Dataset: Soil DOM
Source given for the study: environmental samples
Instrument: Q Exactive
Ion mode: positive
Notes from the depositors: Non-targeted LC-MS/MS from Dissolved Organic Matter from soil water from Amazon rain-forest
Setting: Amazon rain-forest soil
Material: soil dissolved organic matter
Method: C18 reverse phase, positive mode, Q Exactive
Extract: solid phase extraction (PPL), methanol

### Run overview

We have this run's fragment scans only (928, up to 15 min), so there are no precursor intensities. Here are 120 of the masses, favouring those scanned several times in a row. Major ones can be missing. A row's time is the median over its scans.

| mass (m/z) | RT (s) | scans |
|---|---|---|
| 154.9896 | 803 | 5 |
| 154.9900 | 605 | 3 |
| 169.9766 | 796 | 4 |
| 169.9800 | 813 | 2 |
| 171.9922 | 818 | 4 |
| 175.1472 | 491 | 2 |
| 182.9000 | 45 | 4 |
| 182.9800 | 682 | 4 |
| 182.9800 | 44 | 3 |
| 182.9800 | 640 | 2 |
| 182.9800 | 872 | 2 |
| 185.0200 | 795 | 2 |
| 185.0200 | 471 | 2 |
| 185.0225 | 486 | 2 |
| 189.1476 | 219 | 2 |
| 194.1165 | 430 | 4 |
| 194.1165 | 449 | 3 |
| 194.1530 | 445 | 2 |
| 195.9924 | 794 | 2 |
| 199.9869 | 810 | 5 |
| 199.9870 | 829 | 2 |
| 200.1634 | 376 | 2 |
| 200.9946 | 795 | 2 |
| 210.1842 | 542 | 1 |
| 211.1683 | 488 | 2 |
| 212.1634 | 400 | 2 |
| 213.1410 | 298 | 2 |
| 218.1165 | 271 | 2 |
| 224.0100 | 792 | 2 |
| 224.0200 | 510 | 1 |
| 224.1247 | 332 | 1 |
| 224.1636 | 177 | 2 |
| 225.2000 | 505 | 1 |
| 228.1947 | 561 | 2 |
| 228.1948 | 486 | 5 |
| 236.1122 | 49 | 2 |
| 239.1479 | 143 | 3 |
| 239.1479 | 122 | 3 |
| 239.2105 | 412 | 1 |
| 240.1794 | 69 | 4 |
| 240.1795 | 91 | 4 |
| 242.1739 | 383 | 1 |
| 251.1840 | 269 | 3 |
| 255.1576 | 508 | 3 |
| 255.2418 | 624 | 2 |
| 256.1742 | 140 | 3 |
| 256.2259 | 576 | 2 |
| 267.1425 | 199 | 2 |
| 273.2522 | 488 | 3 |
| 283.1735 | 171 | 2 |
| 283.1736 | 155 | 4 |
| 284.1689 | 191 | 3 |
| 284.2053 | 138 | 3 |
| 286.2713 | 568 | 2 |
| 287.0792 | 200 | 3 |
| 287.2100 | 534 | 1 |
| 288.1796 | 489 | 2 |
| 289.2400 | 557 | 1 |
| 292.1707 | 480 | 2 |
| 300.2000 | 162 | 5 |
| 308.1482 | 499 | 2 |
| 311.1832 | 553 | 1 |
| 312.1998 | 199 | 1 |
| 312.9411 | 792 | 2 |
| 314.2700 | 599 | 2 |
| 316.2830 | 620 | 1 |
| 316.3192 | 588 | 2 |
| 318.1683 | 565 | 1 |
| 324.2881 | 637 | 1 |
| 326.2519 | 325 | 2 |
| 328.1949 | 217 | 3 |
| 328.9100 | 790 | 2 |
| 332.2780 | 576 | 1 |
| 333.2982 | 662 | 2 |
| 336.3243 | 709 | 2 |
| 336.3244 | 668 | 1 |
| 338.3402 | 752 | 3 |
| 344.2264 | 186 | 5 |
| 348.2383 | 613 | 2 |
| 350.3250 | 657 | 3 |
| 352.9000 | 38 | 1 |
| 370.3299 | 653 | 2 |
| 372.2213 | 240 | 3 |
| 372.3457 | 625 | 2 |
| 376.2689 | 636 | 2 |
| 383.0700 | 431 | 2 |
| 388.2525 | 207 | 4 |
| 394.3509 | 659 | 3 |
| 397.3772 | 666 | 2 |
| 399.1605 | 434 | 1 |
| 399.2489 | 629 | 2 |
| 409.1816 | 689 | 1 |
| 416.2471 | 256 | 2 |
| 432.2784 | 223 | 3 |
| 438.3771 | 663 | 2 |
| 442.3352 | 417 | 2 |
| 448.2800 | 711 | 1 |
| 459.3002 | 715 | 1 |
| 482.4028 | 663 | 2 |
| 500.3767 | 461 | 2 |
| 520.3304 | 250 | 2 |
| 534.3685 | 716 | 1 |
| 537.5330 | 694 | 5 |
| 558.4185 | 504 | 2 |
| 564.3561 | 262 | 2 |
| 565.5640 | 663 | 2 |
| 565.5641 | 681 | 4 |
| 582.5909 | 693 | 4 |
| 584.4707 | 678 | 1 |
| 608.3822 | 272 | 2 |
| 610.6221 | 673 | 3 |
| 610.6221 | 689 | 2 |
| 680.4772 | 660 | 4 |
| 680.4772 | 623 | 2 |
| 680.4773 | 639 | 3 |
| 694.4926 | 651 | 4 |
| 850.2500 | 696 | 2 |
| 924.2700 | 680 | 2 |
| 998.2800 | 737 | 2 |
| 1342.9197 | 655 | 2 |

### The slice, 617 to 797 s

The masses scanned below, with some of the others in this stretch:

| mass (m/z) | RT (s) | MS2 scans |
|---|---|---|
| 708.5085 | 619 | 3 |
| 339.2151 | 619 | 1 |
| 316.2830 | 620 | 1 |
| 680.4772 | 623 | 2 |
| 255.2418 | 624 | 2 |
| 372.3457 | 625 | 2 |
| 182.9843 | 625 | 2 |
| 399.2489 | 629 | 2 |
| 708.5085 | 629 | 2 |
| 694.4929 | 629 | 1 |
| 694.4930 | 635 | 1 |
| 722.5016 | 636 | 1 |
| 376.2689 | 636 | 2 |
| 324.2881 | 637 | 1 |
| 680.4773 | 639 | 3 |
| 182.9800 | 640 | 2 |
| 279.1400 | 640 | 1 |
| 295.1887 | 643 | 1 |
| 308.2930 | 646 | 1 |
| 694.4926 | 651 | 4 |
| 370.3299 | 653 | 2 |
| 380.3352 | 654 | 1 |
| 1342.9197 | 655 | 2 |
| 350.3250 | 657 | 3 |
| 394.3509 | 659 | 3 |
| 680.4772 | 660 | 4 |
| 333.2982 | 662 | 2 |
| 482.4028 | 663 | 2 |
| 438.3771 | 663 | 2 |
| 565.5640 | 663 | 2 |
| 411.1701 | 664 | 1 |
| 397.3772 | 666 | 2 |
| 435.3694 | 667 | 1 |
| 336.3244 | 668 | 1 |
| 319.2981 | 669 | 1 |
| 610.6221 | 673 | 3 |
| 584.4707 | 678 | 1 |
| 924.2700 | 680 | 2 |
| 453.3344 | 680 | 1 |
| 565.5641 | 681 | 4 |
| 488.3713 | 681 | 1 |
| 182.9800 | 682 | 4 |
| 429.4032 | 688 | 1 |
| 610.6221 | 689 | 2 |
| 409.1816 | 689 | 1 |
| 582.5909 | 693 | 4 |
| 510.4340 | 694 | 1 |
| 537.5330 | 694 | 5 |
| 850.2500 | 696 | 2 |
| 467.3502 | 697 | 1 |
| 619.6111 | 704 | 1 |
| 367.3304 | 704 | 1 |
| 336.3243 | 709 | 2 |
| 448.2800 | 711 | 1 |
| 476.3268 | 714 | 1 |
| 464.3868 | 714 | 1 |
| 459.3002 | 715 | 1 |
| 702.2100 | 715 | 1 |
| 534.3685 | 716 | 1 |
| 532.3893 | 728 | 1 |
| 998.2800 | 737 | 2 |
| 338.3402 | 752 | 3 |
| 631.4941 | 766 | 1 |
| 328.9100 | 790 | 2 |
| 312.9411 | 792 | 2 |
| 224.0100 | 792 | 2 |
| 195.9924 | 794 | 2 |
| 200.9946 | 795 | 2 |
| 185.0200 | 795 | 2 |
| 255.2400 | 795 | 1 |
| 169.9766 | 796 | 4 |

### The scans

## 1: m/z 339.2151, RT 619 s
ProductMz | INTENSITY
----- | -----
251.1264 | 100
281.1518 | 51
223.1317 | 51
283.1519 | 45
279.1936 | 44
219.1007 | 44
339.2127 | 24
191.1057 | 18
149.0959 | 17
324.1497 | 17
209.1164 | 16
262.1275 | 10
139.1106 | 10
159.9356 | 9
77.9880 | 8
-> Likely formula C19H30O5 ([M+H]+, ion C19H31O5+).
Peaks:
m/z 139.1106 C9H15O+
m/z 149.0959 C10H13O+
m/z 191.1057 C12H15O2+
m/z 209.1164 C12H17O3+
m/z 223.1317 C13H19O3+
m/z 251.1264 C14H19O4+ loss of C5H12O
m/z 279.1936 C17H27O3+ loss of C2H4O2
m/z 283.1519 C15H23O5+ loss of C4H8
m/z 339.2127 C19H31O5+ precursor

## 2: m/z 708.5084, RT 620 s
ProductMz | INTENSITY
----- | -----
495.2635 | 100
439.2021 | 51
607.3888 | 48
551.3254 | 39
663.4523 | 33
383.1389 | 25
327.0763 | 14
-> Ranked ion formulas (unconfirmed): C44H71NO4P+, score 0.24. Neutral losses: C2H7N to 663.4523.

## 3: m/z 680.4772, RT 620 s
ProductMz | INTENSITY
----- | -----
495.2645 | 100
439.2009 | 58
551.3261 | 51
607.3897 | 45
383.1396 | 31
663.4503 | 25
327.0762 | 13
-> Likely Tris(2,4-di-tert-butylphenyl)phosphate, CC(C)(C)c1ccc(OP(=O)(Oc2ccc(C(C)(C)C)cc2C(C)(C)C)Oc2ccc(C(C)(C)C)cc2C(C)(C)C)c(C(C)(C)C)c1 (C42H63O4P, [M+NH4]+). Likely class: Organic phosphoric acids and derivatives.
Ranked candidates for C42H63O4P [M+NH4]+:
74% Tris(2,4-di-tert-butylphenyl)phosphate, CC(C)(C)c1ccc(OP(=O)(Oc2ccc(C(C)(C)C)cc2C(C)(C)C)Oc2ccc(C(C)(C)C)cc2C(C)(C)C)c(C(C)(C)C)c1
26% other
Peaks:
m/z 327.0762 C18H16O4P+
m/z 383.1396 C22H24O4P+
m/z 439.2009 C26H32O4P+
m/z 495.2645 C30H40O4P+
m/z 551.3261 C34H48O4P+
m/z 607.3897 C38H56O4P+ loss of C4H11N
m/z 663.4503 C42H64O4P+ loss of NH3

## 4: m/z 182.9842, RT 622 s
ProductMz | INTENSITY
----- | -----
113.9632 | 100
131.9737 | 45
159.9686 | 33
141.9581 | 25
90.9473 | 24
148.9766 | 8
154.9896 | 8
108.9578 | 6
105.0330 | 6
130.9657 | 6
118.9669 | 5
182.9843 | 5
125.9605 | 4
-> Reads as inorganic or metal-containing ion.

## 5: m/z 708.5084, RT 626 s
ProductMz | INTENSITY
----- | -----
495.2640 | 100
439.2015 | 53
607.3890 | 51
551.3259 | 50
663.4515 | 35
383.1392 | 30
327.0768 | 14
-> Ranked ion formulas (unconfirmed): C44H71NO4P+, score 0.17. Neutral losses: C2H7N to 663.4515.

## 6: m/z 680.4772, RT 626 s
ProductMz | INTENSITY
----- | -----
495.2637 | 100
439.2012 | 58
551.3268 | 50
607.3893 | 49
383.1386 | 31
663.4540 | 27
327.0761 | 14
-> Likely Tris(2,4-di-tert-butylphenyl)phosphate, CC(C)(C)c1ccc(OP(=O)(Oc2ccc(C(C)(C)C)cc2C(C)(C)C)Oc2ccc(C(C)(C)C)cc2C(C)(C)C)c(C(C)(C)C)c1 (C42H63O4P, [M+NH4]+).
Ranked candidates for C42H63O4P [M+NH4]+:
74% Tris(2,4-di-tert-butylphenyl)phosphate, CC(C)(C)c1ccc(OP(=O)(Oc2ccc(C(C)(C)C)cc2C(C)(C)C)Oc2ccc(C(C)(C)C)cc2C(C)(C)C)c(C(C)(C)C)c1
26% other
Peaks:
m/z 327.0761 C18H16O4P+
m/z 383.1386 C22H24O4P+
m/z 439.2012 C26H32O4P+
m/z 495.2637 C30H40O4P+
m/z 551.3268 C34H48O4P+
m/z 607.3893 C38H56O4P+ loss of C4H11N

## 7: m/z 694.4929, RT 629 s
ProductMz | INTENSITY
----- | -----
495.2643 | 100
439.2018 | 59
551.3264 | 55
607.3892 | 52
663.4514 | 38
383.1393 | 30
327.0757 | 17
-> Ranked ion formulas (unconfirmed): C43H69NO4P+, score 0.25. Neutral losses: CH5N to 663.4514.

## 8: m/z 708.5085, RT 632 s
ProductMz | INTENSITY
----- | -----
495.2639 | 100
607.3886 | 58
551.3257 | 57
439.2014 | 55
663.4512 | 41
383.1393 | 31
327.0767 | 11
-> Ranked ion formulas (unconfirmed): C44H71NO4P+, score 0.18. Neutral losses: C2H7N to 663.4512.

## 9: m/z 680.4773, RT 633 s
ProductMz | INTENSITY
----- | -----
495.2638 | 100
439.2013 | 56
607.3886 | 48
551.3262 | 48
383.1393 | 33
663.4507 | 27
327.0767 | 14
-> Likely Tris(2,4-di-tert-butylphenyl)phosphate, CC(C)(C)c1ccc(OP(=O)(Oc2ccc(C(C)(C)C)cc2C(C)(C)C)Oc2ccc(C(C)(C)C)cc2C(C)(C)C)c(C(C)(C)C)c1 (C42H63O4P, [M+NH4]+). Likely class: Organic phosphoric acids and derivatives.
Ranked candidates for C42H63O4P [M+NH4]+:
74% Tris(2,4-di-tert-butylphenyl)phosphate, CC(C)(C)c1ccc(OP(=O)(Oc2ccc(C(C)(C)C)cc2C(C)(C)C)Oc2ccc(C(C)(C)C)cc2C(C)(C)C)c(C(C)(C)C)c1
26% other
Peaks:
m/z 327.0767 C18H16O4P+
m/z 383.1393 C22H24O4P+
m/z 439.2013 C26H32O4P+
m/z 495.2638 C30H40O4P+
m/z 551.3262 C34H48O4P+
m/z 607.3886 C38H56O4P+ loss of C4H11N
m/z 663.4507 C42H64O4P+ loss of NH3

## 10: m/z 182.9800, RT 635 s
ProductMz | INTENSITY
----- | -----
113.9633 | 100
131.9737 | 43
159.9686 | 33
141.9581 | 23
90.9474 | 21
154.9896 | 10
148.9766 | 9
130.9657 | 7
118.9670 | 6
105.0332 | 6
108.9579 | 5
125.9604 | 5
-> Reads as inorganic or metal-containing ion.

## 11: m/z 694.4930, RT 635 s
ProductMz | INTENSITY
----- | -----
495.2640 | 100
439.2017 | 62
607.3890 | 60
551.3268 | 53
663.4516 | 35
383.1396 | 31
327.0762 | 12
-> Ranked ion formulas (unconfirmed): C43H69NO4P+, score 0.29. Neutral losses: CH5N to 663.4516.

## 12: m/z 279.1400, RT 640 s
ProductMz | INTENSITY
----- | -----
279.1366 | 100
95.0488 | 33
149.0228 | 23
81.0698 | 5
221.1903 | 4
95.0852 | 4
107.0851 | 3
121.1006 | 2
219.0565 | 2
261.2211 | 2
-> Small ions: 121.1006 C9H13+, 107.0851 C8H11+, 95.0852 C7H11+, 95.0488 C6H7O+, 81.0698 C6H9+.

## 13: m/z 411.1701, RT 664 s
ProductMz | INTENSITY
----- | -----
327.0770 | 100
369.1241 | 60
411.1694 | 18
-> Likely formula C24H27O4P ([M+H]+, ion C24H28O4P+). Likely class: Organic phosphoric acids and derivatives.
Ranked candidates for C24H27O4P [M+H]+:
18% Bis(2-isopropylphenyl) phenyl phosphate, CC(C)c1ccccc1OP(=O)(Oc1ccccc1)Oc1ccccc1C(C)C
82% other
Peaks:
m/z 327.0770 C18H16O4P+ loss of C6H12
m/z 369.1241 C21H22O4P+ loss of C3H6
m/z 411.1694 C24H28O4P+ precursor

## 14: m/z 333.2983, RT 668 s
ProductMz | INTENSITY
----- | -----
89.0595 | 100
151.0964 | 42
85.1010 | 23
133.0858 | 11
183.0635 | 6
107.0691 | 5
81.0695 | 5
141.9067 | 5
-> Ion formula C19H41O4+; adduct and structure open. Likely class: Organooxygen compounds.
Peaks:
m/z 81.0695 C6H9+
m/z 85.1010 C6H13+
m/z 107.0691 C4H11O3+
m/z 151.0964 C6H15O4+

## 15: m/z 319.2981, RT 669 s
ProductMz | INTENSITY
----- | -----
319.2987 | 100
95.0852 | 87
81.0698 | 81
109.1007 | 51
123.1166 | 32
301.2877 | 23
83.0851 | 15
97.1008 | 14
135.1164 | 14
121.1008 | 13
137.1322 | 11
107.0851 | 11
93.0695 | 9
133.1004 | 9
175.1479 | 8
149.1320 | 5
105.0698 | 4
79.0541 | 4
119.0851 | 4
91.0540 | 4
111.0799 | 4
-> Ion formula C22H39O+; adduct and structure open. Likely class: Fatty Acyls.
Peaks:
m/z 79.0541 C6H7+
m/z 81.0698 C6H9+
m/z 83.0851 C6H11+
m/z 91.0540 C7H7+
m/z 93.0695 C7H9+
m/z 95.0852 C7H11+
m/z 97.1008 C7H13+
m/z 105.0698 C8H9+
m/z 107.0851 C8H11+
m/z 109.1007 C8H13+
m/z 111.0799 C7H11O+
m/z 119.0851 C9H11+
m/z 121.1008 C9H13+
m/z 123.1166 C9H15+
m/z 133.1004 C10H13+
m/z 135.1164 C10H15+
m/z 137.1322 C10H17+
m/z 149.1320 C11H17+
m/z 175.1479 C13H19+
m/z 301.2877 C22H37+ loss of H2O
m/z 319.2987 C22H39O+ precursor

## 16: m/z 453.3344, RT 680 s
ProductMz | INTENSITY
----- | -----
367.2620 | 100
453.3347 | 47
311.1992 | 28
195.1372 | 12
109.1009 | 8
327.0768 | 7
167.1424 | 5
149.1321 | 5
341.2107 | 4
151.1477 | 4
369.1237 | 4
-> Ion formula C30H45O3+; adduct and structure open.
Peaks:
m/z 109.1009 C8H13+
m/z 149.1321 C11H17+
m/z 151.1477 C11H19+
m/z 167.1424 C11H19O+
m/z 195.1372 C12H19O2+
m/z 311.1992 C21H27O2+
m/z 341.2107 C22H29O3+
m/z 367.2620 C25H35O2+ loss of C5H10O
m/z 453.3347 C30H45O3+ precursor

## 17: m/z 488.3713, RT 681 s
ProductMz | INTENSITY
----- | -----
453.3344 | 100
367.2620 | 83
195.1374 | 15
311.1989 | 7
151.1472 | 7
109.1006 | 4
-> Likely formula C30H46O4 ([M+NH4]+, ion C30H50NO4+).
Peaks:
m/z 109.1006 C8H13+
m/z 151.1472 C11H19+
m/z 195.1374 C12H19O2+
m/z 453.3344 C30H45O3+ loss of H2O + NH3

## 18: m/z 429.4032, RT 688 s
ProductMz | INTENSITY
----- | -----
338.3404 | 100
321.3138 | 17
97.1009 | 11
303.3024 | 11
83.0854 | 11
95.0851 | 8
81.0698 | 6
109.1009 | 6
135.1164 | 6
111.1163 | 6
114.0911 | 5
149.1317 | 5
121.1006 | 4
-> Ion formula C25H53N2O3+; adduct and structure open.
Peaks:
m/z 81.0698 C6H9+
m/z 83.0854 C6H11+
m/z 95.0851 C7H11+
m/z 97.1009 C7H13+
m/z 109.1009 C8H13+
m/z 111.1163 C8H15+
m/z 114.0911 C6H12NO+
m/z 121.1006 C9H13+
m/z 135.1164 C10H15+
m/z 149.1317 C11H17+
m/z 303.3024 C22H39+
m/z 321.3138 C22H41O+
m/z 338.3404 C22H44NO+ loss of C3H9NO2

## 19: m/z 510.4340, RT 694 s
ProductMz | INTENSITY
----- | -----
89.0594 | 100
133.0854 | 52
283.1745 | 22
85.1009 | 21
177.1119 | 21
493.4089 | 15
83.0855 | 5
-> Likely formula C27H56O7 ([M+NH4]+, ion C27H60NO7+). Likely class: Organooxygen compounds.
Ranked candidates for C27H56O7 [M+NH4]+:
50% CCCCCCCCCCCCCCCOCCOCCOCCOCCOCCOCCO
50% other
Peaks:
m/z 83.0855 C6H11+
m/z 85.1009 C6H13+
m/z 283.1745 C12H27O7+
m/z 493.4089 C27H57O7+ loss of NH3

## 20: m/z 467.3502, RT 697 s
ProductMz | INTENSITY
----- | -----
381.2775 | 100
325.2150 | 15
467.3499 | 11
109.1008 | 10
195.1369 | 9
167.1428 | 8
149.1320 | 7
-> Best ion formula, uncertain: C31H47O3+. Likely class: Prenol lipids.
Peaks:
m/z 109.1008 C8H13+
m/z 149.1320 C11H17+
m/z 167.1428 C11H19O+
m/z 195.1369 C12H19O2+
m/z 325.2150 C22H29O2+
m/z 381.2775 C26H37O2+ loss of C5H10O
m/z 467.3499 C31H47O3+ precursor

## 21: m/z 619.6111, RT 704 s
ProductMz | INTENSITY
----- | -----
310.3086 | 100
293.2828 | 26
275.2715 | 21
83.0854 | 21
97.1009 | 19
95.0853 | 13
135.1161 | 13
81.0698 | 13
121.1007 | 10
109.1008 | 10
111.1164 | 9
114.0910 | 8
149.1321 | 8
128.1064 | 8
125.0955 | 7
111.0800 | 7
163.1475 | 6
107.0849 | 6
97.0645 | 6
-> Ion formula C40H79N2O2+; adduct and structure open.
Peaks:
m/z 81.0698 C6H9+
m/z 83.0854 C6H11+
m/z 95.0853 C7H11+
m/z 97.0645 C6H9O+
m/z 97.1009 C7H13+
m/z 107.0849 C8H11+
m/z 109.1008 C8H13+
m/z 111.0800 C7H11O+
m/z 111.1164 C8H15+
m/z 114.0910 C6H12NO+
m/z 121.1007 C9H13+
m/z 125.0955 C8H13O+
m/z 128.1064 C7H14NO+
m/z 135.1161 C10H15+
m/z 149.1321 C11H17+
m/z 163.1475 C12H19+
m/z 275.2715 C20H35+
m/z 293.2828 C20H37O+
m/z 310.3086 C20H40NO+

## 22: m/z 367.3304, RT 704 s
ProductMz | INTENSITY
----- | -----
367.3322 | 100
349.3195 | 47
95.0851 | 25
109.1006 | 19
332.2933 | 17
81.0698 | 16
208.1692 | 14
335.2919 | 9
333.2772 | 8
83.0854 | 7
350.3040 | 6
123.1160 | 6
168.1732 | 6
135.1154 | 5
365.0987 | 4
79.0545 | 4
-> Ion formula C22H43N2O2+; adduct and structure open.
Peaks:
m/z 79.0545 C6H7+
m/z 81.0698 C6H9+
m/z 83.0854 C6H11+
m/z 95.0851 C7H11+
m/z 109.1006 C8H13+
m/z 123.1160 C9H15+
m/z 135.1154 C10H15+
m/z 168.1732 C11H22N+
m/z 208.1692 C13H22NO+
m/z 332.2933 C22H38NO+ loss of H2O + NH3
m/z 349.3195 C22H41N2O+ loss of H2O
m/z 350.3040 C22H40NO2+ loss of NH3
m/z 367.3322 C22H43N2O2+ precursor

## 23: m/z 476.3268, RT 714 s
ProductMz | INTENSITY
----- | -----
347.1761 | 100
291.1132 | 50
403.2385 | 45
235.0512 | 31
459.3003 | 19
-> Tentatively bis(2,4-ditert-butylphenyl) hydrogen phosphite, CC(C)(C)c1ccc(OP(O)Oc2ccc(C(C)(C)C)cc2C(C)(C)C)c(C(C)(C)C)c1 (C28H43O3P, [M+NH4]+). Likely class: Benzene and substituted derivatives.
Ranked candidates for C28H43O3P [M+NH4]+:
57% bis(2,4-ditert-butylphenyl) hydrogen phosphite, CC(C)(C)c1ccc(OP(O)Oc2ccc(C(C)(C)C)cc2C(C)(C)C)c(C(C)(C)C)c1
43% other
Peaks:
m/z 235.0512 C12H12O3P+
m/z 291.1132 C16H20O3P+
m/z 347.1761 C20H28O3P+
m/z 403.2385 C24H36O3P+ loss of C4H11N
m/z 459.3003 C28H44O3P+ loss of NH3

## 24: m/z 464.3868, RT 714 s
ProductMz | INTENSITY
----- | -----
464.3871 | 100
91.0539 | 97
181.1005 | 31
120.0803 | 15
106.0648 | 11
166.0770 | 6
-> Ion formula C32H50NO+; adduct and structure open.
Peaks:
m/z 91.0539 C7H7+
m/z 106.0648 C7H8N+
m/z 120.0803 C8H10N+
m/z 181.1005 C14H13+
m/z 464.3871 C32H50NO+ precursor

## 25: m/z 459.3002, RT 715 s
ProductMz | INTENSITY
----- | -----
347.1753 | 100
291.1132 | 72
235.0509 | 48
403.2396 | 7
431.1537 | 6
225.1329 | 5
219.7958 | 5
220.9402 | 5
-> Comes out with scan 23, and the two masses fit one molecule, C28H43O3P, as [M+NH4]+ there and [M+H]+ here. So this ion is probably C28H44O3P+.
Ranked candidates for C28H43O3P [M+H]+:
49% bis(2,4-ditert-butylphenyl) hydrogen phosphite, CC(C)(C)c1ccc(OP(O)Oc2ccc(C(C)(C)C)cc2C(C)(C)C)c(C(C)(C)C)c1
3% bis(3,5-ditert-butylphenyl) hydrogen phosphite, CC(C)(C)c1cc(OP(O)Oc2cc(C(C)(C)C)cc(C(C)(C)C)c2)cc(C(C)(C)C)c1
3% bis(3,4-ditert-butylphenyl) hydrogen phosphite, CC(C)(C)c1ccc(OP(O)Oc2ccc(C(C)(C)C)c(C(C)(C)C)c2)cc1C(C)(C)C
45% other
Peaks:
m/z 235.0509 C12H12O3P+
m/z 291.1132 C16H20O3P+
m/z 347.1753 C20H28O3P+

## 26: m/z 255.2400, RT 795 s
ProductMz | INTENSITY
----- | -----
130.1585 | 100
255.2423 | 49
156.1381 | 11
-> Small ions: 130.1585 C8H20N+.

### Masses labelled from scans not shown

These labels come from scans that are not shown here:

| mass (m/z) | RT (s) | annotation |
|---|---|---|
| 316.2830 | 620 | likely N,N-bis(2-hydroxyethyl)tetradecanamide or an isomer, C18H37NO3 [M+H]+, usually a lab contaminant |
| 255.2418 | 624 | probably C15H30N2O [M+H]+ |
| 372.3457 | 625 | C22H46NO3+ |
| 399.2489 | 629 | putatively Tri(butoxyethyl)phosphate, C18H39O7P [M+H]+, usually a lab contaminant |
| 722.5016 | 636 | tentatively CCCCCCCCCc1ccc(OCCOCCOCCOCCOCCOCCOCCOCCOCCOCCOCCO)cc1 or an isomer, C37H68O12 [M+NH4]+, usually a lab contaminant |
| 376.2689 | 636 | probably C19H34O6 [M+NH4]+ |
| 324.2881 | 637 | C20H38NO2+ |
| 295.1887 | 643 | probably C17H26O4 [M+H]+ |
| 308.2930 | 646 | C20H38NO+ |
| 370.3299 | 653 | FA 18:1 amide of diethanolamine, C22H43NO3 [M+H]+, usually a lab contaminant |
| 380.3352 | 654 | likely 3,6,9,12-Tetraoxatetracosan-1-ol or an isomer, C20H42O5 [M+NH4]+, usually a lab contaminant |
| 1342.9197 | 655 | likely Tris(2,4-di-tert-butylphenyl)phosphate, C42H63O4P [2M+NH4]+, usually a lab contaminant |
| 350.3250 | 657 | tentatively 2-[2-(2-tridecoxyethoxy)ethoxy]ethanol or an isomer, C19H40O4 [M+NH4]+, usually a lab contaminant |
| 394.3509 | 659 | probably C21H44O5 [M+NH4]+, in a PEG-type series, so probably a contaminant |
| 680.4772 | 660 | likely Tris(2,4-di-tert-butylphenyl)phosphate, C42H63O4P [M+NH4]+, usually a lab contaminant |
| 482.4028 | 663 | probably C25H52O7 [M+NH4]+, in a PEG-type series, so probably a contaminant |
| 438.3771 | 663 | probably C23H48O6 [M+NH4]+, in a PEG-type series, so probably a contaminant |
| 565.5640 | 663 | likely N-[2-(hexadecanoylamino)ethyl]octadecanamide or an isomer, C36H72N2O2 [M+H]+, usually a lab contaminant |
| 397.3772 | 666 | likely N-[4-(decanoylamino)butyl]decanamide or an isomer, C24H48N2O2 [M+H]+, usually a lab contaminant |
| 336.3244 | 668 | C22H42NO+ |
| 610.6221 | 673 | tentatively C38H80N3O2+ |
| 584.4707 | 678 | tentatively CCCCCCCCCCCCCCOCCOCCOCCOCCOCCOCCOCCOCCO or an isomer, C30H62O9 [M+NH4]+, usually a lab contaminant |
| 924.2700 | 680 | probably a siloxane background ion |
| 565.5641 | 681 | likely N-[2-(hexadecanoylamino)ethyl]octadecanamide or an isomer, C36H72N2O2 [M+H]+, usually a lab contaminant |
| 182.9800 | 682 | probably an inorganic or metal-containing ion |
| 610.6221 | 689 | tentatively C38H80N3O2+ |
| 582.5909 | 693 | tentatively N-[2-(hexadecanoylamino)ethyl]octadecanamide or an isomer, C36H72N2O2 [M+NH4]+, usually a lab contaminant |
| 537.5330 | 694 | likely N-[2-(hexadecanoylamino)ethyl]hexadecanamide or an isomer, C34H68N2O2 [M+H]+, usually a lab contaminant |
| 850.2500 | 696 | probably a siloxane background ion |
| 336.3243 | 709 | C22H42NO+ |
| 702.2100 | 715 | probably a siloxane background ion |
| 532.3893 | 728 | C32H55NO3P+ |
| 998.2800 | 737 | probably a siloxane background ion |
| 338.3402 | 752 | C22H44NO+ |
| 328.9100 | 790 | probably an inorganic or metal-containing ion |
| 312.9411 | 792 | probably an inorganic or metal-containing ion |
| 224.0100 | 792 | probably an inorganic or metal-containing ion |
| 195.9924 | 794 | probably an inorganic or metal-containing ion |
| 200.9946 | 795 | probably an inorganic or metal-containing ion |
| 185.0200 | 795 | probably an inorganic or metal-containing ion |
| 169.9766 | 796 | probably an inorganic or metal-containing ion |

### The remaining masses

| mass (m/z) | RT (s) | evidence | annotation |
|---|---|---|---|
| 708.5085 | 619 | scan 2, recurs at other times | unlabelled (perhaps background, or a peak's tail) |
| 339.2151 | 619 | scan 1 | probably C19H30O5 [M+H]+ |
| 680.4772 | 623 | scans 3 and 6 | likely Tris(2,4-di-tert-butylphenyl)phosphate, C42H63O4P [M+NH4]+, usually a lab contaminant |
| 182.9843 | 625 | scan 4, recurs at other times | probably an inorganic or metal-containing ion (perhaps background, or a peak's tail) |
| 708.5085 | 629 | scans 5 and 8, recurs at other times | unlabelled (perhaps background, or a peak's tail) |
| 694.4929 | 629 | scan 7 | unlabelled |
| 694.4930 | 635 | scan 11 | unlabelled |
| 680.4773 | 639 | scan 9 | likely Tris(2,4-di-tert-butylphenyl)phosphate, C42H63O4P [M+NH4]+, usually a lab contaminant |
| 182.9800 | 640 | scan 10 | probably an inorganic or metal-containing ion |
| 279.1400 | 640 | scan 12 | unlabelled |
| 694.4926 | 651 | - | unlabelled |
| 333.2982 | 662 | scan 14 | C19H41O4+ |
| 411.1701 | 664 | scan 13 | probably C24H27O4P [M+H]+ |
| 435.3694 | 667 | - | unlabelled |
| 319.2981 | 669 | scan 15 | C22H39O+ |
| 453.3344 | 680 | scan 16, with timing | probably [M+H-H2O]+ of the molecule that gives 488.3713 (C30H46O4) |
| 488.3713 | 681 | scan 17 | probably C30H46O4 [M+NH4]+ |
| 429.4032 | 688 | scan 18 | C25H53N2O3+ |
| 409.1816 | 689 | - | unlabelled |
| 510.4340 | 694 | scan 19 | probably C27H56O7 [M+NH4]+ |
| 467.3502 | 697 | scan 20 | tentatively C31H47O3+ |
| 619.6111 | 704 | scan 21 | C40H79N2O2+ |
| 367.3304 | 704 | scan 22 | C22H43N2O2+ |
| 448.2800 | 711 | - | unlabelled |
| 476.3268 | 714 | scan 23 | tentatively bis(2,4-ditert-butylphenyl) hydrogen phosphite, C28H43O3P [M+NH4]+, usually a lab contaminant |
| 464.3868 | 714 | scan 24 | C32H50NO+ |
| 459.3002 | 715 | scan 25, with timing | probably [M+H]+ of the molecule that gives 476.3268 (C28H43O3P), usually a lab contaminant |
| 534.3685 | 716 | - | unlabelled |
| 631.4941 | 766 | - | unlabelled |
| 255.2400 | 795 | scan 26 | unlabelled |

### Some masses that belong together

- At 681 s, 2 masses probably come from one molecule, C30H46O4: 488.3713 [M+NH4]+ and 453.3344 [M+H-H2O]+.
- At 714 s, 2 masses probably come from one molecule, tentatively bis(2,4-ditert-butylphenyl) hydrogen phosphite (C28H43O3P), usually a lab contaminant: 476.3268 [M+NH4]+ and 459.3002 [M+H]+.